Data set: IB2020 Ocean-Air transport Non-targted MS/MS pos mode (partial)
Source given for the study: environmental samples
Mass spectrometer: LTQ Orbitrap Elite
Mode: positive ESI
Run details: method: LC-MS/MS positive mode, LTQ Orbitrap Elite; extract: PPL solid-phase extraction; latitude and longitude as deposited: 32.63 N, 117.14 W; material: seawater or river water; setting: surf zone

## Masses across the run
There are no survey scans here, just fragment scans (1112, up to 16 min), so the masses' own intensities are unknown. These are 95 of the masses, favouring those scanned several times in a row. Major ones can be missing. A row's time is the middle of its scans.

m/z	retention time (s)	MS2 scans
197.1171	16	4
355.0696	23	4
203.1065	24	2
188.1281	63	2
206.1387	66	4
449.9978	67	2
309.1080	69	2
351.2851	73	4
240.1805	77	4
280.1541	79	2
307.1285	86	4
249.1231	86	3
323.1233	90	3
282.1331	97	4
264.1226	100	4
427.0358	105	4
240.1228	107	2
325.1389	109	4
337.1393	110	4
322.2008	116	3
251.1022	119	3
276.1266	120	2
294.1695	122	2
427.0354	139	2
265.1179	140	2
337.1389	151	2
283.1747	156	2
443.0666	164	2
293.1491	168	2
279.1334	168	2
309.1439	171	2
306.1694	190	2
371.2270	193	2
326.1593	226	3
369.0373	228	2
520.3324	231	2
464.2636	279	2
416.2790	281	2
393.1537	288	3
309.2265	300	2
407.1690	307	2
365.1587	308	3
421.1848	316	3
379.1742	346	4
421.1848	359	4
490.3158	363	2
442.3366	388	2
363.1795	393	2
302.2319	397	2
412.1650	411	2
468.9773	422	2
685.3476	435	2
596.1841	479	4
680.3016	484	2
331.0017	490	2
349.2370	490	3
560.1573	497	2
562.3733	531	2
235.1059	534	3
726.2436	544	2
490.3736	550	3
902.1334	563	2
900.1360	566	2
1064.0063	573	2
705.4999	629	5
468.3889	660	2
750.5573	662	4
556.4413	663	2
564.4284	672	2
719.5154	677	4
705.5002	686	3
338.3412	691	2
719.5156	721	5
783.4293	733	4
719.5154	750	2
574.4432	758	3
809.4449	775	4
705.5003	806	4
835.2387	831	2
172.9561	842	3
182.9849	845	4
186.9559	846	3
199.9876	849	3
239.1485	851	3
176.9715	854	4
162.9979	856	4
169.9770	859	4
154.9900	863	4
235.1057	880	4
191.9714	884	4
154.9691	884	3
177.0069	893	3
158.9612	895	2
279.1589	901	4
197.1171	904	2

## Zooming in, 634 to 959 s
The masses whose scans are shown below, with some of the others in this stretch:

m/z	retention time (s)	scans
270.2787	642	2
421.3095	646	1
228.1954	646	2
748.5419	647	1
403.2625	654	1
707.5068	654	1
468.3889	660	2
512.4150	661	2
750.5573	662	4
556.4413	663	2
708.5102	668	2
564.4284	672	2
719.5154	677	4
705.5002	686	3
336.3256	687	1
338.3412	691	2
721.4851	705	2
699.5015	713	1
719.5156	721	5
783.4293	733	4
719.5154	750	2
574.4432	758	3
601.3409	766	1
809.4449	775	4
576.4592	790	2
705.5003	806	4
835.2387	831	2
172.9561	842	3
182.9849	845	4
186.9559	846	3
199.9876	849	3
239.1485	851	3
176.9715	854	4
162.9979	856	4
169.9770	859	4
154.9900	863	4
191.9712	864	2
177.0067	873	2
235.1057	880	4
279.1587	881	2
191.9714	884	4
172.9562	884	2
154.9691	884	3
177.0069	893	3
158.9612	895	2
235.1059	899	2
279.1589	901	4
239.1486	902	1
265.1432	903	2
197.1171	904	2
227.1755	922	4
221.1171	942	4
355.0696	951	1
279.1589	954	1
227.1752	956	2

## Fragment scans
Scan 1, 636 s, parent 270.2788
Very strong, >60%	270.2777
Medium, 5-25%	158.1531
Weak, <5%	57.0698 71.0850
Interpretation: C17H36NO+; most likely C17H35NO as [M+H]+. No structure assigned.
Ranked candidates for C17H35NO [M+H]+:
  N-octylnonanamide, CCCCCCCCNC(=O)CCCCCCCC (15%)
  N,N-dioctylformamide, CCCCCCCCN(C=O)CCCCCCCC (4%)
  something else (81%)

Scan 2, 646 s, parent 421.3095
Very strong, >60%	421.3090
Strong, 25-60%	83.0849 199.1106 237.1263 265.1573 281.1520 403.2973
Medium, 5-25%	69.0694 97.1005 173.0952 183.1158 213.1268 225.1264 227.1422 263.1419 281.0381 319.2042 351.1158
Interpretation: Composition C29H41O2+; not identified further.

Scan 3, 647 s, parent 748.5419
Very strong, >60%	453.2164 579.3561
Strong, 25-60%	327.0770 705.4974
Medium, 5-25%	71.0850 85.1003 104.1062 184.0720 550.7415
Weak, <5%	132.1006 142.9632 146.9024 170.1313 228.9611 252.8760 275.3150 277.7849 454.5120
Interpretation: By mass alone: 104.1062 C5H14NO+, 85.1003 C6H13+, 71.0850 C5H11+.

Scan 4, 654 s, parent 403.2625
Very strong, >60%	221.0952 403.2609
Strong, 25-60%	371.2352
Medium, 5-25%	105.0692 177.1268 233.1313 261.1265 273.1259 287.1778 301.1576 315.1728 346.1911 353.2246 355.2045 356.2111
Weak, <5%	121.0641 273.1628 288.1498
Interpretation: Best ion formula, uncertain: C28H35O2+.

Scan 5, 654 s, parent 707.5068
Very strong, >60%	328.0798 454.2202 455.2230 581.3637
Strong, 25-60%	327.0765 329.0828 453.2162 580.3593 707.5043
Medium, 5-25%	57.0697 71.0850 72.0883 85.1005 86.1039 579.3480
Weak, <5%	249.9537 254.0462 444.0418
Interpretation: Best ion formula, uncertain: C45H70O4P+. The selected precursor is its M+2 isotope peak.

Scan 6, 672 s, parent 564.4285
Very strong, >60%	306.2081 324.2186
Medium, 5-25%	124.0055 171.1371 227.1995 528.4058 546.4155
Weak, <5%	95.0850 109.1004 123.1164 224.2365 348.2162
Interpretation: C30H62NO6S+; most likely C30H61NO6S as [M+H]+. No structure assigned. Likely class: Fatty Acyls.
Ranked candidates for C30H61NO6S [M+H]+:
  CCCCCCCCCCCCCC(O)C(=O)NC(CS(=O)(=O)O)C(O)CCCCCCCCCCCC (13%)
  something else (87%)

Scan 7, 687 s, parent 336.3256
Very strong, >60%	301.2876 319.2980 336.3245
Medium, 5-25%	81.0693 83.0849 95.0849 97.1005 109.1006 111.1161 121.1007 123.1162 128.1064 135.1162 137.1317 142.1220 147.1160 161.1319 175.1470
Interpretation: Composition C22H42NO+; not identified further.

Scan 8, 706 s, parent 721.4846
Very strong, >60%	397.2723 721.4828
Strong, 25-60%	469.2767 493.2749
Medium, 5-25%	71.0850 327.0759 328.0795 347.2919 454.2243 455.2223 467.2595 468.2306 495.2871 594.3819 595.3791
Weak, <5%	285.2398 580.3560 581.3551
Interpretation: By mass alone: 71.0850 C5H11+.

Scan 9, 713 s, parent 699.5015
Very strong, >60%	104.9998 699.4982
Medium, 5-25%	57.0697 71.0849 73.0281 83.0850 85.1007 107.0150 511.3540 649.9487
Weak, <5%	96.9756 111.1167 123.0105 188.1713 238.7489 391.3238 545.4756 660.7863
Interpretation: By mass alone: 85.1007 C6H13+, 83.0850 C6H11+, 73.0281 C3H5O2+, 71.0849 C5H11+, 57.0697 C4H9+.

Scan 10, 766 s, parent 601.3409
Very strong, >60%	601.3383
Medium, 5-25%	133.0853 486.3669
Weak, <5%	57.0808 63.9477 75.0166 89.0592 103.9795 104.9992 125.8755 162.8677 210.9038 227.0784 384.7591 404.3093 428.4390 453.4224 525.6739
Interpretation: Composition C36H51NaO4P+; not identified further. Another ion of the same compound would help confirm this.

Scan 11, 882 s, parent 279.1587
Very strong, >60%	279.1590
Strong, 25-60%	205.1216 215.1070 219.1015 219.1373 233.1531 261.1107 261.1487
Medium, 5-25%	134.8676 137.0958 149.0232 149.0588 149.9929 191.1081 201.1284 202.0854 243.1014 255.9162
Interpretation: Precursor loses CH2O2 to 233.1531, C2H4O2 to 219.1373. Composition C16H23O4+; not identified further.

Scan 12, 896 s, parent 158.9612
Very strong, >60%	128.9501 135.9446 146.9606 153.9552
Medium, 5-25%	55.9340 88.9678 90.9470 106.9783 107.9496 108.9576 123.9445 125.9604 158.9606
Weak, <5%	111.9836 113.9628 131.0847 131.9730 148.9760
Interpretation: Reads as inorganic or metal-containing ion.

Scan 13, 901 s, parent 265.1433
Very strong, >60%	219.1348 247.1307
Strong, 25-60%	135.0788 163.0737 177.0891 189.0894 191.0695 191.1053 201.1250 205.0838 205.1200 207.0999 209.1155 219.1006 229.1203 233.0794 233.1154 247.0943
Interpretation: Precursor loses H2O to 247.1307, CH4O to 233.1154, 2 H2O to 229.1203, C2H6O to 219.1006.

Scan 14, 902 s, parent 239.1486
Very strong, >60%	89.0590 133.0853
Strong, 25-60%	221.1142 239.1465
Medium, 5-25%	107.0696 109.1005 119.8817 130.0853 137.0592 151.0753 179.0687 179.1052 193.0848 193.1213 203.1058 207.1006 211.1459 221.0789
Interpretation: [M+H]+ of C10H22O6; a weak lead is pentaethylene glycol, OCCOCCOCCOCCOCCO or something close to it.
Ranked candidates for C10H22O6 [M+H]+:
  pentaethylene glycol, OCCOCCOCCOCCOCCO (43%)
  something else (57%)

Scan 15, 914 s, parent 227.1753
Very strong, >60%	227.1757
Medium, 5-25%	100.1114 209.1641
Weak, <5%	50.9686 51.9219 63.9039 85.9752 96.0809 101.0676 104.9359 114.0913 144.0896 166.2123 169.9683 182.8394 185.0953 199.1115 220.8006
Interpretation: Precursor loses H2O to 209.1641. By mass alone: 100.1114 C6H14N+. Ranked ion formulas (unconfirmed): C12H23N2O2+, score 0.48.

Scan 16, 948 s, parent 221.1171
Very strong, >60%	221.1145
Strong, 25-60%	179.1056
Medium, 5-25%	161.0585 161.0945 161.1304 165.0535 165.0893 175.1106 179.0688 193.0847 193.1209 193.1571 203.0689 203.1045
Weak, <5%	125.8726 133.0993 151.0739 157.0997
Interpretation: Precursor loses C2H2O to 179.1056, CH2O2 to 175.1106, C4H8 to 165.0535, C2H4O2 to 161.0945.

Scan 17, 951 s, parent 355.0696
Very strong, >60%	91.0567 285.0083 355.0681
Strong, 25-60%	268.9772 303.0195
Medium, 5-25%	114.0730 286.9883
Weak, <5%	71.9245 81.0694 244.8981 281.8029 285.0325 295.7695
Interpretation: Reads as siloxane background ion. This scan alone may not settle the call.

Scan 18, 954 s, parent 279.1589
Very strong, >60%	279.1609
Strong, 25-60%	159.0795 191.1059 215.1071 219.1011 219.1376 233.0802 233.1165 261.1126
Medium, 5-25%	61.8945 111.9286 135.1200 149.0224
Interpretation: Precursor loses C2H6O to 233.1165, C2H4O2 to 219.1376. Peaks explained: 233.1165 C14H17O3+, 219.1376 C14H19O2+, 219.1011 C13H15O3+, 191.1059 C12H15O2+. Best ion formula, uncertain: C16H23O4+.
Ranked candidates for C16H22O4 [M+H]+:
  ethyl 3-[4-(3-ethoxy-3-oxopropyl)phenyl]propanoate, CCOC(=O)CCc1ccc(CCC(=O)OCC)cc1 (17%)
  ethyl 3-[3-(3-ethoxy-3-oxopropyl)phenyl]propanoate, CCOC(=O)CCc1cccc(CCC(=O)OCC)c1 (5%)
  something else (78%)

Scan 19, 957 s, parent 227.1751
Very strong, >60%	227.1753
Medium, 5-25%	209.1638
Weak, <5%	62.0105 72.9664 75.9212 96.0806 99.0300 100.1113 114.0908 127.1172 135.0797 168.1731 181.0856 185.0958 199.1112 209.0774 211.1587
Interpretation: Precursor loses H2O to 209.1638. C12H23N2O2+; most likely C12H22N2O2 as [M+H]+. No structure assigned.
Ranked candidates for C12H22N2O2 [M+H]+:
  1,8-diazacyclotetradeca-7,14-diene-7,14-diol, OC1=NCCCCCC(O)=NCCCCC1 (19%)
  1,8-diazacyclotetradecane-2,7-dione, O=C1CCCCC(=O)NCCCCCCN1 (5%)
  something else (76%)

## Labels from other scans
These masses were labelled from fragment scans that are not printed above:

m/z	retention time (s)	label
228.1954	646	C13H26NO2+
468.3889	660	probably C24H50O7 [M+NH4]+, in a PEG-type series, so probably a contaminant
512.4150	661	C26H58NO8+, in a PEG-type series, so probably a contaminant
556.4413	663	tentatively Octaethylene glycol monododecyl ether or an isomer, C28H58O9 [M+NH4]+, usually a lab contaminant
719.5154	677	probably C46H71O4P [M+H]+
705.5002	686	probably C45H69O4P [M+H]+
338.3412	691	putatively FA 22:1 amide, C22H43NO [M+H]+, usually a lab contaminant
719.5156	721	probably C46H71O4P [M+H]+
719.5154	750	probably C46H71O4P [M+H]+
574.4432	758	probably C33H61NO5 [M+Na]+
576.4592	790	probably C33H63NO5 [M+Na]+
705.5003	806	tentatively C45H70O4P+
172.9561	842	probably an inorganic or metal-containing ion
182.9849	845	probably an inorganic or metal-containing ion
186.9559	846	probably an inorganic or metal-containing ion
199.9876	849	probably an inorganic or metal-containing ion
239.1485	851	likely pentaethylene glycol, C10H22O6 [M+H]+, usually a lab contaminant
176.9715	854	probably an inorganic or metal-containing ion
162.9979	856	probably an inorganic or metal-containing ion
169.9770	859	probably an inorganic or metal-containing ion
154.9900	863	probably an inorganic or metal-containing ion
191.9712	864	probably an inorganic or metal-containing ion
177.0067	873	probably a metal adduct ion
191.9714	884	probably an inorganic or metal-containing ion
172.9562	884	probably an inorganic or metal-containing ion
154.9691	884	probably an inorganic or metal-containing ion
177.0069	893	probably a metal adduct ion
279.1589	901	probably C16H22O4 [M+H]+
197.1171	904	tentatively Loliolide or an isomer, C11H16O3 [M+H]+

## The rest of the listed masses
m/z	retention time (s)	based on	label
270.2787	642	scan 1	probably C17H35NO [M+H]+
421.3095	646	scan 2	C29H41O2+
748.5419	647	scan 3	unknown
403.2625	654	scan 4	tentatively C28H35O2+
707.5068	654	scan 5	perhaps an isotope peak of C45H70O4P+
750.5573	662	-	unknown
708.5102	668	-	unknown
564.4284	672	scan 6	probably C30H61NO6S [M+H]+
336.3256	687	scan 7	C22H42NO+
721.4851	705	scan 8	unknown
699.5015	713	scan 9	unknown
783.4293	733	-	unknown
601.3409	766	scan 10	probably C36H51NaO4P+
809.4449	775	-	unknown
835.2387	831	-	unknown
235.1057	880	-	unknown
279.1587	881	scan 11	probably C16H23O4+
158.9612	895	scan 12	probably an inorganic or metal-containing ion
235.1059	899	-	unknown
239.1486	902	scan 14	tentatively pentaethylene glycol or an isomer, C10H22O6 [M+H]+, usually a lab contaminant
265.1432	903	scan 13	unknown
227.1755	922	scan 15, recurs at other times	unknown (perhaps background, or a peak's tail)
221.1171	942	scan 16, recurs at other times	unknown (perhaps background, or a peak's tail)
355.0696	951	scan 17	probably a siloxane background ion
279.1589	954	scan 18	tentatively C16H23O4+
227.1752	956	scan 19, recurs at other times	probably C12H22N2O2 [M+H]+ (perhaps background, or a peak's tail)